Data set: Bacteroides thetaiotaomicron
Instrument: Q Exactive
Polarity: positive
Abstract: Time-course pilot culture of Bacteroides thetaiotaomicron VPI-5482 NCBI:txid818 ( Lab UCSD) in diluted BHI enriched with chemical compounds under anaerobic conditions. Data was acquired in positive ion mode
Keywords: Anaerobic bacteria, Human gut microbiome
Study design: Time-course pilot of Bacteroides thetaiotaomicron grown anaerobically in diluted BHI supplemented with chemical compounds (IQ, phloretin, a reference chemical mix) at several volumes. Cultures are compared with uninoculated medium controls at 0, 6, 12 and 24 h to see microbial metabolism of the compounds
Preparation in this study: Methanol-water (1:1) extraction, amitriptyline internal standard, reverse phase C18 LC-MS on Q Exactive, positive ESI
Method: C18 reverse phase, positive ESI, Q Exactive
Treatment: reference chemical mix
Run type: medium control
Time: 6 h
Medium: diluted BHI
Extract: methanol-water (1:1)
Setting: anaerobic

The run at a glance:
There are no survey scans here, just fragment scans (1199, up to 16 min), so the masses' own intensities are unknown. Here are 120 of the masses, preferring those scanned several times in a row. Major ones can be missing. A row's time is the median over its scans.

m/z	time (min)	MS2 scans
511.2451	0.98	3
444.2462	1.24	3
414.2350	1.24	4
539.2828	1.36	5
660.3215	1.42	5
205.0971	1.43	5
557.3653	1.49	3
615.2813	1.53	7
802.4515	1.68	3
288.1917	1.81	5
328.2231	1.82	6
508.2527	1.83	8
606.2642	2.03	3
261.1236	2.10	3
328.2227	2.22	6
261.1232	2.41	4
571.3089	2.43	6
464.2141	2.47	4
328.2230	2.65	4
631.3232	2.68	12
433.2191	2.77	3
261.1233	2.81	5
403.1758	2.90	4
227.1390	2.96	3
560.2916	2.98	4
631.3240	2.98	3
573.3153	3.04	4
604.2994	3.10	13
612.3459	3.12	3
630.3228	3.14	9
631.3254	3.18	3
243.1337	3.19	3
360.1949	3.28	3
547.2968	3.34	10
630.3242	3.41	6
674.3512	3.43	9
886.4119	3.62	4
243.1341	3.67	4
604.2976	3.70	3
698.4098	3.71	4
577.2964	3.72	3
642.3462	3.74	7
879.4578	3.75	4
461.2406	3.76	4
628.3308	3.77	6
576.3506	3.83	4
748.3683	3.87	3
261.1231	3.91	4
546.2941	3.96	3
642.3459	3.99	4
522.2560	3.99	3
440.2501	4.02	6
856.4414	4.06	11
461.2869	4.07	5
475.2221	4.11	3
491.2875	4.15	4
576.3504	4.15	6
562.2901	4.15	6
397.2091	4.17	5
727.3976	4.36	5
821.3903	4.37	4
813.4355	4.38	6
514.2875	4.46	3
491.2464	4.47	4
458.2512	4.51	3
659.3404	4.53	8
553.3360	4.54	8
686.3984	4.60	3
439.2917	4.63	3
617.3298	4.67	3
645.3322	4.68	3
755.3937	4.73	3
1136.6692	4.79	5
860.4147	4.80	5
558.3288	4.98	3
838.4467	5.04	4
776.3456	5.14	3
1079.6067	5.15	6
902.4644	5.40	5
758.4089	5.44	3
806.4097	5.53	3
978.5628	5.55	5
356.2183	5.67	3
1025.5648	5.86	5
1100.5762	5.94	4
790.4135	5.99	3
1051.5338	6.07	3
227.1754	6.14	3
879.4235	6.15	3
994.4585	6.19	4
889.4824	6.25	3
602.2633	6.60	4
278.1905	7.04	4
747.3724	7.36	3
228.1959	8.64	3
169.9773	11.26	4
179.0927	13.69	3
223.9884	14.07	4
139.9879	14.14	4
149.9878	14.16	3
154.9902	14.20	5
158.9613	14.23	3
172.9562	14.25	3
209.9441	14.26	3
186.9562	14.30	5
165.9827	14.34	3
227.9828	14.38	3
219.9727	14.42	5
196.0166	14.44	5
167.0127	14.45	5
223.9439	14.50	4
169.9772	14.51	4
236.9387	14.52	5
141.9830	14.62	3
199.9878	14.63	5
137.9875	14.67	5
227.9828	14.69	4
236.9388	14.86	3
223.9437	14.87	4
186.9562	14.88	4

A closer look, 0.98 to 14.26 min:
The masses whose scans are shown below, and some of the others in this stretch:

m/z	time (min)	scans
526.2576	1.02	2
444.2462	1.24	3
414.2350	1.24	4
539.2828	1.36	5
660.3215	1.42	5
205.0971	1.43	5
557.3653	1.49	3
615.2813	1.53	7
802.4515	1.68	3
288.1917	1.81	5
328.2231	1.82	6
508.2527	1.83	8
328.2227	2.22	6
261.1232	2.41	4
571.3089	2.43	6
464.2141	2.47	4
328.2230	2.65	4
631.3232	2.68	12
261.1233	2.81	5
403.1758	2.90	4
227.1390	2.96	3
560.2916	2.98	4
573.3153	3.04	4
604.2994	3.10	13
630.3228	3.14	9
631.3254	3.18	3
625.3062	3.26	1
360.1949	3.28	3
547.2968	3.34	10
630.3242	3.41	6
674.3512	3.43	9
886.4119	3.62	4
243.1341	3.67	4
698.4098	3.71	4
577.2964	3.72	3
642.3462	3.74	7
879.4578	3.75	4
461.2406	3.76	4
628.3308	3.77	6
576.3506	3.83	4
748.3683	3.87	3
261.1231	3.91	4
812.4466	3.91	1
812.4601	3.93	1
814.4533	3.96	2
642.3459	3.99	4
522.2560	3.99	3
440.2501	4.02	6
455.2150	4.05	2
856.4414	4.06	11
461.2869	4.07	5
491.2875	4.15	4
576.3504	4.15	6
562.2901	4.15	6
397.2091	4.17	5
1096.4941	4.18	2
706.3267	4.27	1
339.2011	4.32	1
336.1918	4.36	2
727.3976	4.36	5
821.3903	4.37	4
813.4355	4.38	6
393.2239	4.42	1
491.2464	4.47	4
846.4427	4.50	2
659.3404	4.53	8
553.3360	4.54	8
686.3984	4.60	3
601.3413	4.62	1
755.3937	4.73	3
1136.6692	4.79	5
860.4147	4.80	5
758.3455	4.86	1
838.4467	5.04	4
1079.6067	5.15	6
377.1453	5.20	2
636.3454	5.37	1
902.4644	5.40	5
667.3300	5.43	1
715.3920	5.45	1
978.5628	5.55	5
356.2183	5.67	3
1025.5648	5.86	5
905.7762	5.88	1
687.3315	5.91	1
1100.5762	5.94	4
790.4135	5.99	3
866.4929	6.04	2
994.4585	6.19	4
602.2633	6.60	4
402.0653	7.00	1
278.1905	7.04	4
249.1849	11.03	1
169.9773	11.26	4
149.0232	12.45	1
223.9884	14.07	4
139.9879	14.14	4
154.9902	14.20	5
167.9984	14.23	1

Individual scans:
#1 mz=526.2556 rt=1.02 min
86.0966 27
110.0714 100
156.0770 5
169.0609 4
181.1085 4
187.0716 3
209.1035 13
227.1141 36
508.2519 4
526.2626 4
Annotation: By mass alone: 110.0714 C5H8N3+, 86.0966 C5H12N+. Possible markers: 110.0714 (histidine immonium), 86.0966 (leucine or isoleucine immonium). No formula scored well. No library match.

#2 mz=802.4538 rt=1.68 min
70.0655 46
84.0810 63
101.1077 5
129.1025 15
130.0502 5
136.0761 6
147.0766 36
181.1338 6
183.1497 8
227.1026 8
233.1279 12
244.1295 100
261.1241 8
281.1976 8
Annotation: By mass alone: 147.0766 C5H11N2O3+, 136.0761 C8H10NO+, 129.1025 C6H13N2O+, 84.0810 C5H10N+, 70.0655 C4H8N+. Possible markers: 84.0810 (lysine or pipecolate immonium), 70.0655 (proline immonium). No formula scored well. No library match.

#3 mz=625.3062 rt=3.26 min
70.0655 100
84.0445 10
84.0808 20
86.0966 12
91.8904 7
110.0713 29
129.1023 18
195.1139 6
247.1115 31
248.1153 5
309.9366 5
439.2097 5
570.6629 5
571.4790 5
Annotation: By mass alone: 110.0713 C5H8N3+, 86.0966 C5H12N+, 84.0808 C5H10N+, 84.0445 C4H6NO+, 70.0655 C4H8N+. Possible markers: 110.0713 (histidine immonium), 84.0808 (lysine or pipecolate immonium), 70.0655 (proline immonium). No formula scored well. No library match.

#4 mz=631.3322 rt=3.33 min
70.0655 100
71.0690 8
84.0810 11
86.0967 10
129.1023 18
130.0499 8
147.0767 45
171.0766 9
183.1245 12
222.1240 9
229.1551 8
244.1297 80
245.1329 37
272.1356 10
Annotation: By mass alone: 171.0766 C7H11N2O3+, 147.0767 C5H11N2O3+, 130.0499 C5H8NO3+, 86.0967 C5H12N+, 84.0810 C5H10N+, 70.0655 C4H8N+. Possible markers: 70.0655 (proline immonium). No formula scored well. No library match.

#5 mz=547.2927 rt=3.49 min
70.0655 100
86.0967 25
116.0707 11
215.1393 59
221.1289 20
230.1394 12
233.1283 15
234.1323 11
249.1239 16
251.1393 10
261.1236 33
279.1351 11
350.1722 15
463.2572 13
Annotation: By mass alone: 116.0707 C5H10NO2+, 86.0967 C5H12N+, 70.0655 C4H8N+. Possible markers: 86.0967 (leucine or isoleucine immonium), 70.0655 (proline immonium). No formula scored well. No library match.

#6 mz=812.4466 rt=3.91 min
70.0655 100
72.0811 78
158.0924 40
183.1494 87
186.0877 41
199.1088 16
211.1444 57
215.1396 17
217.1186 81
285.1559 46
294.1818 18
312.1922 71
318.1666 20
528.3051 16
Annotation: Tentative composition C36H62N9O12+. A better scan would help confirm this. Estimated probability 0.65.
Fragment ions: 70.0655: C4H8N+; 72.0811: C4H10N+; 158.0924: C6H12N3O2+; 183.1494: C10H19N2O+; 186.0877: C7H12N3O3+; 199.1088: C9H15N2O3+; 211.1444: C11H19N2O2+; 215.1396: C10H19N2O3+; 294.1818: C15H24N3O3+

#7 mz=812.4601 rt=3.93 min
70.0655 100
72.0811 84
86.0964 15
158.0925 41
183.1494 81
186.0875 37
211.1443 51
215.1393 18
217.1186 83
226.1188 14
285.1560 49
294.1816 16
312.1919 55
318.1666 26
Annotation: By mass alone: 158.0925 C6H12N3O2+, 86.0964 C5H12N+, 72.0811 C4H10N+, 70.0655 C4H8N+. Possible markers: 70.0655 (proline immonium). No formula scored well. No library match.

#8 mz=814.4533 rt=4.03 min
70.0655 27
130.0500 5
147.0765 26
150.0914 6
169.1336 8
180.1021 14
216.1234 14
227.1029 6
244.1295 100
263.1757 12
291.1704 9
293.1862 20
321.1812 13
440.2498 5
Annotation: By mass alone: 147.0765 C5H11N2O3+, 130.0500 C5H8NO3+, 70.0655 C4H8N+. Possible markers: 70.0655 (proline immonium). No formula scored well. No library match.

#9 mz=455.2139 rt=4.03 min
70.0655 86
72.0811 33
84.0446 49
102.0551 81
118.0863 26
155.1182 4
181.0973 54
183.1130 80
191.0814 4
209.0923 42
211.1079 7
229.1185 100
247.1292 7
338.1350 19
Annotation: Likely formula C20H30N4O8 ([M+H]+, ion C20H31N4O8+). Estimated probability 0.87.
Structure candidates for C20H32N4O9 [M+H-H2O]+, most likely first: CC(C)C(NC(=O)C(CCC(=O)O)NC(=O)C1CCCN1C(=O)C(N)CCC(=O)O)C(=O)O (in silico): 0.10; none of these: 0.90
Fragment ions: 70.0655: C4H8N+; 72.0811: C4H10N+; 84.0446: C4H6NO+; 102.0551: C4H8NO2+; 118.0863: C5H12NO2+; 155.1182: C8H15N2O+; 181.0973: C9H13N2O2+; 183.1130: C9H15N2O2+; 191.0814: C10H11N2O2+; 209.0923: C10H13N2O3+; 211.1079: C10H15N2O3+; 229.1185: C10H17N2O4+; 247.1292: C10H19N2O5+; 338.1350: C15H20N3O6+

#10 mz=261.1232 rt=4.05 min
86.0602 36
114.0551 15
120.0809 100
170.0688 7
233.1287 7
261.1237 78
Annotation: Likely cyclo(Phe-4-Hyp), O=C1C(Cc2ccccc2)N=C(O)C2CC(O)CN12 (C14H16N2O3, [M+H]+). Estimated probability 0.73. Class: Carboxylic acids and derivatives.
Structure candidates for C14H16N2O3 [M+H]+, most likely first: cyclo(Phe-4-Hyp), O=C1C(Cc2ccccc2)N=C(O)C2CC(O)CN12: 0.73; cyclo(-L-Phe-D-6-Hyp), O=C1C(Cc2ccccc2)N=C(O)C2(O)CCCN12: 0.10; none of these: 0.17
Fragment ions: 86.0602: C4H8NO+; 114.0551: C5H8NO2+; 120.0809: C8H10N+ phenylalanine immonium; 233.1287: C13H17N2O2+; 261.1237: C14H17N2O3+ precursor

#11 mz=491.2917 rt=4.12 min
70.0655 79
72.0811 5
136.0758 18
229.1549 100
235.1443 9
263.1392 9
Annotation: By mass alone: 136.0758 C8H10NO+, 70.0655 C4H8N+. Possible markers: 136.0758 (tyrosine immonium), 70.0655 (proline immonium). Ranked ion formulas (unconfirmed): C30H39N2O4+, score 0.27. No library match.

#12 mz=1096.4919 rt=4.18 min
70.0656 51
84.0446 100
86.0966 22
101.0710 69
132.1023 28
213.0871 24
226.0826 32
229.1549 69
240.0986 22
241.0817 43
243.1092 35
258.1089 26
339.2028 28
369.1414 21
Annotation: By mass alone: 132.1023 C6H14NO2+, 101.0710 C4H9N2O+, 86.0966 C5H12N+, 84.0446 C4H6NO+, 70.0656 C4H8N+. Possible markers: 86.0966 (leucine or isoleucine immonium), 84.0446 (glutamate or glutamine fragment), 70.0656 (proline immonium). No formula scored well. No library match.

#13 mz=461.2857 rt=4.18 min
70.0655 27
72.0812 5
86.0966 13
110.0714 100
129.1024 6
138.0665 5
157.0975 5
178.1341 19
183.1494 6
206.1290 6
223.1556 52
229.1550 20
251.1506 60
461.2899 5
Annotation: By mass alone: 129.1024 C6H13N2O+, 86.0966 C5H12N+, 72.0812 C4H10N+, 70.0655 C4H8N+. Possible markers: 70.0655 (proline immonium). No formula scored well. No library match.

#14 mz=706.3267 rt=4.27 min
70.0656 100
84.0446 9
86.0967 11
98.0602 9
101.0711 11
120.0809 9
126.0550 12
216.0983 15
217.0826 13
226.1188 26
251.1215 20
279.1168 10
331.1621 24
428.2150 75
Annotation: Likely formula C32H47N7O9S ([M+H]+, ion C32H48N7O9S+). A better scan would help confirm this. Estimated probability 0.71.
Structure candidates for C32H47N7O9S [M+H]+, most likely first: CSCCC(N)C(=O)NC(Cc1ccccc1)C(=O)N1CCCC1C(=O)N1CCCC1C(=O)NC(CCC(N)=O)C(=O)NC(CO)C(=O)O (in silico): 0.11; none of these: 0.89
Fragment ions: 70.0656: C4H8N+; 84.0446: C4H6NO+; 86.0967: C5H12N+; 98.0602: C5H8NO+; 101.0711: C4H9N2O+; 120.0809: C8H10N+; 126.0550: C6H8NO2+; 226.1188: C10H16N3O3+; 251.1215: C13H19N2OS+; 331.1621: C13H23N4O6+; 428.2150: C18H30N5O7+

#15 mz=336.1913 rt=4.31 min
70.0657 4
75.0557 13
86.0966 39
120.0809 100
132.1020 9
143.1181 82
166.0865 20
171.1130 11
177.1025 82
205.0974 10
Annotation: [M+H]+ of C17H25N3O4; a weak lead is Gly-Leu-Phe, CC(C)CC(NC(=O)CN)C(=O)NC(Cc1ccccc1)C(=O)O or something close to it. Estimated probability 0.52.
Structure candidates for C17H25N3O4 [M+H]+, most likely first: Gly-Leu-Phe, CC(C)CC(NC(=O)CN)C(=O)NC(Cc1ccccc1)C(=O)O: 0.29; Gly-Phe-Leu, CC(C)CC(NC(=O)C(Cc1ccccc1)NC(=O)CN)C(=O)O: 0.05; Gly-Phe-Ile, CCC(C)C(NC(=O)C(Cc1ccccc1)NC(=O)CN)C(=O)O: 0.05; Gly-Ile-Phe, CCC(C)C(NC(=O)CN)C(=O)NC(Cc1ccccc1)C(=O)O: 0.05; none of these: 0.56
Fragment ions: 75.0557: C2H7N2O+; 86.0966: C5H12N+; 120.0809: C8H10N+; 132.1020: C6H14NO2+; 143.1181: C7H15N2O+; 166.0865: C9H12NO2+; 171.1130: C8H15N2O2+; 177.1025: C10H13N2O+; 205.0974: C11H13N2O2+

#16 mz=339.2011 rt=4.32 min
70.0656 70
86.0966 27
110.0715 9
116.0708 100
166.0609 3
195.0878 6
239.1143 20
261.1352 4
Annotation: By mass alone: 116.0708 C5H10NO2+, 86.0966 C5H12N+, 70.0656 C4H8N+. Possible markers: 86.0966 (leucine or isoleucine immonium), 70.0656 (proline immonium). No formula scored well. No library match.

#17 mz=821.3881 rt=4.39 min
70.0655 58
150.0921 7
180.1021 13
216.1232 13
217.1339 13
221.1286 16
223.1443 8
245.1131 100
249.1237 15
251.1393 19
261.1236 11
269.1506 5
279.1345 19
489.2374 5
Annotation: Tentative composition C38H57N6O14+. Estimated probability 0.72.
Fragment ions: 70.0655: C4H8N+; 150.0921: C9H12NO+; 180.1021: C10H14NO2+; 216.1232: C10H18NO4+; 217.1339: C13H17N2O+; 221.1286: C12H17N2O2+; 223.1443: C12H19N2O2+; 245.1131: C10H17N2O5+; 249.1237: C13H17N2O3+; 251.1393: C13H19N2O3+; 261.1236: C14H17N2O3+

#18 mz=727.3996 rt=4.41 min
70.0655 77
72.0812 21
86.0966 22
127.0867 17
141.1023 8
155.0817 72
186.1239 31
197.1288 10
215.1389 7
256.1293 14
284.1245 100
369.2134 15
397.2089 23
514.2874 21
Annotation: Tentative composition C32H55N8O11+. Estimated probability 0.64.
Fragment ions: 70.0655: C4H8N+; 72.0812: C4H10N+; 86.0966: C5H12N+; 127.0867: C6H11N2O+; 141.1023: C7H13N2O+; 155.0817: C7H11N2O2+; 186.1239: C8H16N3O2+; 197.1288: C10H17N2O2+; 215.1389: C10H19N2O3+; 514.2874: C23H40N5O8+

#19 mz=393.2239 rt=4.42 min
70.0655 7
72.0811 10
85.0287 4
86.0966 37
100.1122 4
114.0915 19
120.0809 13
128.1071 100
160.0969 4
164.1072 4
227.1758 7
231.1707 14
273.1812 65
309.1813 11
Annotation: Likely formula C17H32N2O8 ([M+H]+, ion C17H33N2O8+). Estimated probability 0.88.
Fragment ions: 70.0655: C4H8N+; 72.0811: C4H10N+; 86.0966: C5H12N+; 100.1122: C6H14N+; 114.0915: C6H12NO+; 120.0809: C8H10N+; 128.1071: C7H14NO+; 227.1758: C12H23N2O2+; 231.1707: C11H23N2O3+; 273.1812: C13H25N2O4+; 309.1813: C16H25N2O4+

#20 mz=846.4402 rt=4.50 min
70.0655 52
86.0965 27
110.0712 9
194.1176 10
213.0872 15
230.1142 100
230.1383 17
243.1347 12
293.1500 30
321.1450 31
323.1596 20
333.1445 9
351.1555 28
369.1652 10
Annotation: By mass alone: 110.0712 C5H8N3+, 86.0965 C5H12N+, 70.0655 C4H8N+. Possible markers: 86.0965 (leucine or isoleucine immonium), 70.0655 (proline immonium). No formula scored well. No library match.

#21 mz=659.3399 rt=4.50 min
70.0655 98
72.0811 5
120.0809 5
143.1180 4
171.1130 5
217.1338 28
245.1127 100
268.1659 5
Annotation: Likely CC(NC(=O)C(N)C(C)C)C(=O)N1CCCC1C(=O)NC(Cc1ccccc1)C(=O)N1CCCC1C(=O)NC(CCC(=O)O)C(=O)O or a close isomer (C32H46N6O9, [M+H]+). Estimated probability 0.74.
Fragment ions: 70.0655: C4H8N+; 72.0811: C4H10N+; 120.0809: C8H10N+; 171.1130: C8H15N2O2+; 217.1338: C13H17N2O+; 245.1127: C10H17N2O5+; 268.1659: C13H22N3O3+

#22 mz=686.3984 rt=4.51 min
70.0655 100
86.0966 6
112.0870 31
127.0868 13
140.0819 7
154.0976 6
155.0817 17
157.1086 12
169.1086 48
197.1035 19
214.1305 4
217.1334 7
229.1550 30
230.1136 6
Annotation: Tentative composition C33H52N9O7+. Estimated probability 0.76.
Fragment ions: 70.0655: C4H8N+; 86.0966: C5H12N+; 112.0870: C5H10N3+; 127.0868: C6H11N2O+; 140.0819: C6H10N3O+; 154.0976: C7H12N3O+; 155.0817: C7H11N2O2+; 157.1086: C6H13N4O+; 169.1086: C7H13N4O+; 197.1035: C8H13N4O2+; 217.1334: C13H17N2O+; 229.1550: C11H21N2O3+; 230.1136: C9H16N3O4+

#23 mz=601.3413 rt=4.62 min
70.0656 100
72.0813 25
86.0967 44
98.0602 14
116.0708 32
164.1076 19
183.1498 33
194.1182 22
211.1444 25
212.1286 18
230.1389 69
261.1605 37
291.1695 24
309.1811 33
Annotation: By mass alone: 164.1076 C10H14NO+, 116.0708 C5H10NO2+, 98.0602 C5H8NO+, 86.0967 C5H12N+, 72.0813 C4H10N+, 70.0656 C4H8N+. Possible markers: 86.0967 (leucine or isoleucine immonium), 70.0656 (proline immonium). No formula scored well. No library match.

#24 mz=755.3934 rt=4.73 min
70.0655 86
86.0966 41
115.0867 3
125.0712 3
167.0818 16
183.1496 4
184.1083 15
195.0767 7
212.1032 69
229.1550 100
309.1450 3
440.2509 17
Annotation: Likely formula C33H54N8O12 ([M+H]+, ion C33H55N8O12+). Estimated probability 0.87.
Fragment ions: 70.0655: C4H8N+; 86.0966: C5H12N+; 167.0818: C8H11N2O2+; 183.1496: C10H19N2O+; 184.1083: C8H14N3O2+; 195.0767: C9H11N2O3+; 212.1032: C9H14N3O3+; 229.1550: C11H21N2O3+

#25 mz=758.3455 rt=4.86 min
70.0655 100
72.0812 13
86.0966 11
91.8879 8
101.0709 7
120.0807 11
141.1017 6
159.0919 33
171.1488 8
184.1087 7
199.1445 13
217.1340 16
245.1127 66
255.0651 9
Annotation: Tentative composition C34H48N9O11+. A better scan would help confirm this. Estimated probability 0.73.
Fragment ions: 70.0655: C4H8N+; 72.0812: C4H10N+; 86.0966: C5H12N+; 101.0709: C4H9N2O+; 120.0807: C8H10N+; 141.1017: C7H13N2O+; 159.0919: C10H11N2+; 171.1488: C9H19N2O+; 184.1087: C8H14N3O2+; 199.1445: C10H19N2O2+; 217.1340: C13H17N2O+; 245.1127: C10H17N2O5+; 255.0651: C15H11O4+

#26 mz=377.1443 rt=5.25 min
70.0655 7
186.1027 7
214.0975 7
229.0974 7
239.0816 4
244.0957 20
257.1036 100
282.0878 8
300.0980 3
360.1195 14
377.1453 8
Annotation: Likely Riboflavin, Cc1cc2nc3c(=O)[nH]c(=O)nc-3n(CC(O)C(O)C(O)CO)c2cc1C (C17H20N4O6, [M+H]+). Estimated probability 0.81.
Structure candidates for C17H20N4O6 [M+H]+, most likely first: Riboflavin, Cc1cc2nc3c(=O)[nH]c(=O)nc-3n(CC(O)C(O)C(O)CO)c2cc1C: 0.81; none of these: 0.19
Fragment ions: 70.0655: C4H8N+; 186.1027: C11H12N3+; 214.0975: C12H12N3O+; 229.0974: C13H13N2O2+; 239.0816: C14H11N2O2+; 282.0878: C15H12N3O3+; 360.1195: C17H18N3O6+; 377.1453: C17H21N4O6+ precursor

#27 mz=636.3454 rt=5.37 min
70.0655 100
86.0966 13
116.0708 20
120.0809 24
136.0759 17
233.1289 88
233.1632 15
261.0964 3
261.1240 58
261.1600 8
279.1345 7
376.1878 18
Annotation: By mass alone: 136.0759 C8H10NO+, 120.0809 C8H10N+, 116.0708 C5H10NO2+, 86.0966 C5H12N+, 70.0655 C4H8N+. Possible markers: 136.0759 (tyrosine immonium), 120.0809 (phenylalanine immonium), 70.0655 (proline immonium). No formula scored well. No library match.

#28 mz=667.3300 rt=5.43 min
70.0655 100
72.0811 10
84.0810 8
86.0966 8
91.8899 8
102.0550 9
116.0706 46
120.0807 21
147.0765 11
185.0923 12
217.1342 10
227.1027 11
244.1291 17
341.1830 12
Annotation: By mass alone: 147.0765 C5H11N2O3+, 120.0807 C8H10N+, 116.0706 C5H10NO2+, 102.0550 C4H8NO2+, 86.0966 C5H12N+, 84.0810 C5H10N+, 72.0811 C4H10N+, 70.0655 C4H8N+. Possible markers: 120.0807 (phenylalanine immonium), 70.0655 (proline immonium). No formula scored well. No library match.

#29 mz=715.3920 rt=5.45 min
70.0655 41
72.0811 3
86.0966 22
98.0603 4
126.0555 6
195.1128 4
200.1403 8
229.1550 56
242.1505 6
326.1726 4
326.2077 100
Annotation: By mass alone: 126.0555 C6H8NO2+, 86.0966 C5H12N+, 70.0655 C4H8N+. Possible markers: 86.0966 (leucine or isoleucine immonium), 70.0655 (proline immonium). No formula scored well. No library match.

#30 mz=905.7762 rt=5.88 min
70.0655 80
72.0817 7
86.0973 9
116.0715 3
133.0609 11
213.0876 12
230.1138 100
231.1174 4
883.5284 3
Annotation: By mass alone: 86.0973 C5H12N+, 72.0817 C4H10N+, 70.0655 C4H8N+. Possible markers: 70.0655 (proline immonium). No formula scored well. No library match.

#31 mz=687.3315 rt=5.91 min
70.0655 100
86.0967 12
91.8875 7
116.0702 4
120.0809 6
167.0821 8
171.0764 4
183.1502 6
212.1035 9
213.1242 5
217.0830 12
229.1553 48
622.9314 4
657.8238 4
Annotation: By mass alone: 120.0809 C8H10N+, 86.0967 C5H12N+, 70.0655 C4H8N+. Possible markers: 70.0655 (proline immonium). No formula scored well. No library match.

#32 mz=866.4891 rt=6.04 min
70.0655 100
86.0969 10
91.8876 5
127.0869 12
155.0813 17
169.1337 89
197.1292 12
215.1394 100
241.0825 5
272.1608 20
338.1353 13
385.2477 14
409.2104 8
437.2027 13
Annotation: By mass alone: 127.0869 C6H11N2O+, 86.0969 C5H12N+, 70.0655 C4H8N+. Possible markers: 70.0655 (proline immonium). No formula scored well. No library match.

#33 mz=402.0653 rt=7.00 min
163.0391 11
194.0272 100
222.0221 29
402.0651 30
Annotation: Likely formula C19H15NO7S ([M+H]+, ion C19H16NO7S+). Estimated probability 0.72.
Fragment ions: 163.0391: C9H7O3+; 194.0272: C9H8NO2S+; 222.0221: C10H8NO3S+; 402.0651: C19H16NO7S+ precursor

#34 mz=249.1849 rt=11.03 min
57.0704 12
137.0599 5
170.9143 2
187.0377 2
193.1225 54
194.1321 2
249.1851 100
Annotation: Likely 3',5'-Bis(tert-butyl)-4'-hydroxyacetophenone, CC(=O)c1cc(C(C)(C)C)c(O)c(C(C)(C)C)c1 (C16H24O2, [M+H]+). Estimated probability 0.76.
Structure candidates for C16H24O2 [M+H]+, most likely first: 3',5'-Bis(tert-butyl)-4'-hydroxyacetophenone, CC(=O)c1cc(C(C)(C)C)c(O)c(C(C)(C)C)c1: 0.76; 1-(3,5-ditert-butyl-2-hydroxyphenyl)ethanone, CC(=O)c1cc(C(C)(C)C)cc(C(C)(C)C)c1O: 0.03; 7-tert-butyl-2,2,8-trimethyl-3,4-dihydrochromen-6-ol, Cc1c2c(cc(O)c1C(C)(C)C)CCC(C)(C)O2: 0.03; none of these: 0.18
Fragment ions: 57.0704: C4H9+ (*C(C)(C)C); 137.0599: C8H9O2+; 193.1225: C12H17O2+ (*c1cc(C(C)=O)cc(C(C)(C)C)c1O); 249.1851: C16H25O2+ precursor

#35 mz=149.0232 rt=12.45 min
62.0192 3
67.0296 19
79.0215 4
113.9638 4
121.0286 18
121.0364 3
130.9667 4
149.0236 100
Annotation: Tentative composition C8H5O3+. Possibly formed in the source.

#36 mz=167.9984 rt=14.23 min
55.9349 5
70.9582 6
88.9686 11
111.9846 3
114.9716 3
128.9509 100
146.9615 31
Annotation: Likely inorganic or metal-containing ion. Estimated probability 0.80.

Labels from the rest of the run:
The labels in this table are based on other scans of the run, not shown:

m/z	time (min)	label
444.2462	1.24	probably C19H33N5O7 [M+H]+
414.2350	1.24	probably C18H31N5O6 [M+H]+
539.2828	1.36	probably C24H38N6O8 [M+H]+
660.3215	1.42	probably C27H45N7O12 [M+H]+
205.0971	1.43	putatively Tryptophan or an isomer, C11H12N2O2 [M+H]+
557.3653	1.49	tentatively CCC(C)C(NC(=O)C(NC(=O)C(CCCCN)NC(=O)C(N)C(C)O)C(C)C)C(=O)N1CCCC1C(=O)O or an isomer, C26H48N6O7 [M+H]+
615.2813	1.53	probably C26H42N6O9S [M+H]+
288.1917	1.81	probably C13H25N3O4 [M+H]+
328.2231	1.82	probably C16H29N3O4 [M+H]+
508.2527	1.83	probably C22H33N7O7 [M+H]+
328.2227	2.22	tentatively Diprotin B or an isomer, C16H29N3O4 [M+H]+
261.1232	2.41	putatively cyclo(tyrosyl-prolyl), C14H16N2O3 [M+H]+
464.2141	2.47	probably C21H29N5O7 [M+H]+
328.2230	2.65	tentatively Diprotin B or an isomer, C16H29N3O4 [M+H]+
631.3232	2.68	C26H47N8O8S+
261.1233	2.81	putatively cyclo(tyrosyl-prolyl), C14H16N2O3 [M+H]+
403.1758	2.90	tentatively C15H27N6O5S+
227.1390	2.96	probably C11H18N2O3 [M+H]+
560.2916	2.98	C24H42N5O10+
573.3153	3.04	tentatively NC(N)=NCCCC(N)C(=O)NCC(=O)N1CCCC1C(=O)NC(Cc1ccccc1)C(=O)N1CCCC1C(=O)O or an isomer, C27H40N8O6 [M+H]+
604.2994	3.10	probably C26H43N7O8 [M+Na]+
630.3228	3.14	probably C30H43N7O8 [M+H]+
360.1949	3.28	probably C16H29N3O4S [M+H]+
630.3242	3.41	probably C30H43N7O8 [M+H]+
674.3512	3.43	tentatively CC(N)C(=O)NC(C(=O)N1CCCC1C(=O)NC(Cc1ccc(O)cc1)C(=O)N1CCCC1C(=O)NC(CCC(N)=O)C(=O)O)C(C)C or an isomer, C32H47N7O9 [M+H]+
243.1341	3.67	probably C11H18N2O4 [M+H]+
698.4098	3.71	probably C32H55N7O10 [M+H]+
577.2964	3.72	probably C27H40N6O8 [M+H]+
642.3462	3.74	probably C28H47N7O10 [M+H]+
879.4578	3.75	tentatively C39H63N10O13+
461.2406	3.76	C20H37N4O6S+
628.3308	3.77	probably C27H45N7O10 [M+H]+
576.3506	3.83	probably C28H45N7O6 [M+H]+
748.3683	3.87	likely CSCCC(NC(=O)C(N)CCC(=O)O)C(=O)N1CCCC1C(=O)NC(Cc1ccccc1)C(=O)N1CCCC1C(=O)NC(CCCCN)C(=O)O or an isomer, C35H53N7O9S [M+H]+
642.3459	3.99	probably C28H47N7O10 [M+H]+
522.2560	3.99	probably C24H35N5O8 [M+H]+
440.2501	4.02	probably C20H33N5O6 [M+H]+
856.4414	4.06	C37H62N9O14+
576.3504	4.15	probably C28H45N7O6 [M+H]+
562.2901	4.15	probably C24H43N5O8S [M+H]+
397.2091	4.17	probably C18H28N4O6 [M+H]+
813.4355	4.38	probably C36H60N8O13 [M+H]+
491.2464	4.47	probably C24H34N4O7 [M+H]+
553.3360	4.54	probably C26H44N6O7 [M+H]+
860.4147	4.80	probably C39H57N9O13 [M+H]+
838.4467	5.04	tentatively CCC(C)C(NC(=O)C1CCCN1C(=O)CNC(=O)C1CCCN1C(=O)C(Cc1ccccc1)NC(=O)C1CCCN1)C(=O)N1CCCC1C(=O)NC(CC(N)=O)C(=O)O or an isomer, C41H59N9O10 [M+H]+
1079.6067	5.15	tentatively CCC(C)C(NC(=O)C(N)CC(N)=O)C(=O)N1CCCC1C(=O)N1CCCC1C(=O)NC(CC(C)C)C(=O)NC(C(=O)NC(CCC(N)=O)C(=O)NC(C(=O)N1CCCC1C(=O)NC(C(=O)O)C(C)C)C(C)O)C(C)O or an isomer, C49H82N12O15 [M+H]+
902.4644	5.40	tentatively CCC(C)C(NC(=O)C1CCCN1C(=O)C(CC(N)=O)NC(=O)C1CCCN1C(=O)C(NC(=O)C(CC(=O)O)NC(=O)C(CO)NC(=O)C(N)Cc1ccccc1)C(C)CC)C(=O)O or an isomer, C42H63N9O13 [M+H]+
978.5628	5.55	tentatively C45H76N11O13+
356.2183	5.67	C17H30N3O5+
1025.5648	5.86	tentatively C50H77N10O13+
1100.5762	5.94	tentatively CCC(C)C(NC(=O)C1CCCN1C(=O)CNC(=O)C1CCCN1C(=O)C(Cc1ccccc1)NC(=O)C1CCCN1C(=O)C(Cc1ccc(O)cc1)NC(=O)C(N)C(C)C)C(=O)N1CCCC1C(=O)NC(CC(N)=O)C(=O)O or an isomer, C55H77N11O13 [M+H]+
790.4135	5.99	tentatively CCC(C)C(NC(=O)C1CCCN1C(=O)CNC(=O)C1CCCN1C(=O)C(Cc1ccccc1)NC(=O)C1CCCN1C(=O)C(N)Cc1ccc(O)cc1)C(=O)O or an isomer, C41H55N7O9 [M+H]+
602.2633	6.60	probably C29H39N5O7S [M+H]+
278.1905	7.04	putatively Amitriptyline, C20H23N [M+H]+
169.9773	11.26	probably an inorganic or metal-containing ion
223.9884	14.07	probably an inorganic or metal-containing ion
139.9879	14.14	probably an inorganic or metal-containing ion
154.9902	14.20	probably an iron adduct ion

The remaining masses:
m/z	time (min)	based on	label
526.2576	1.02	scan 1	unassigned
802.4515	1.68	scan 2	unassigned
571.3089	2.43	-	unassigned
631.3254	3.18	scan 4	unassigned
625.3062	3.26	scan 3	unassigned
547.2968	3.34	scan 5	unassigned
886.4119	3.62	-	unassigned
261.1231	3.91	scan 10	likely cyclo(Phe-4-Hyp), C14H16N2O3 [M+H]+
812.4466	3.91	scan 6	tentatively C36H62N9O12+
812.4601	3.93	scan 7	unassigned
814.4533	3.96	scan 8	unassigned
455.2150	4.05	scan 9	probably C20H30N4O8 [M+H]+
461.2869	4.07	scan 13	unassigned
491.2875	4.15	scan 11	unassigned
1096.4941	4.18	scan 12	unassigned
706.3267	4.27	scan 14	probably C32H47N7O9S [M+H]+
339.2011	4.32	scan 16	unassigned
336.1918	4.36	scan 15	tentatively Gly-Leu-Phe or an isomer, C17H25N3O4 [M+H]+
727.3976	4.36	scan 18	tentatively C32H55N8O11+
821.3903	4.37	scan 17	tentatively C38H57N6O14+
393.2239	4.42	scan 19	probably C17H32N2O8 [M+H]+
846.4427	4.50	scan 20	unassigned
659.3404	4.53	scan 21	likely CC(NC(=O)C(N)C(C)C)C(=O)N1CCCC1C(=O)NC(Cc1ccccc1)C(=O)N1CCCC1C(=O)NC(CCC(=O)O)C(=O)O or an isomer, C32H46N6O9 [M+H]+
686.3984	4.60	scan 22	tentatively C33H52N9O7+
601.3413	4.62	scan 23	unassigned
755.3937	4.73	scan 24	probably C33H54N8O12 [M+H]+
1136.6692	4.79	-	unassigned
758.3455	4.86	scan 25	tentatively C34H48N9O11+
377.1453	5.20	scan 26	likely Riboflavin, C17H20N4O6 [M+H]+
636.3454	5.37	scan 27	unassigned
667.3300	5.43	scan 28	unassigned
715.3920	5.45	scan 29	unassigned
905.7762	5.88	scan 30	unassigned
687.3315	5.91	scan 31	unassigned
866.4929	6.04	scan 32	unassigned
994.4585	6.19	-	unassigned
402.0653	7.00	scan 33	probably C19H15NO7S [M+H]+
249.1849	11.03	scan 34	likely 3',5'-Bis(tert-butyl)-4'-hydroxyacetophenone, C16H24O2 [M+H]+, usually a lab contaminant
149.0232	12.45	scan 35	tentatively C8H5O3+
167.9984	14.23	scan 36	probably an inorganic or metal-containing ion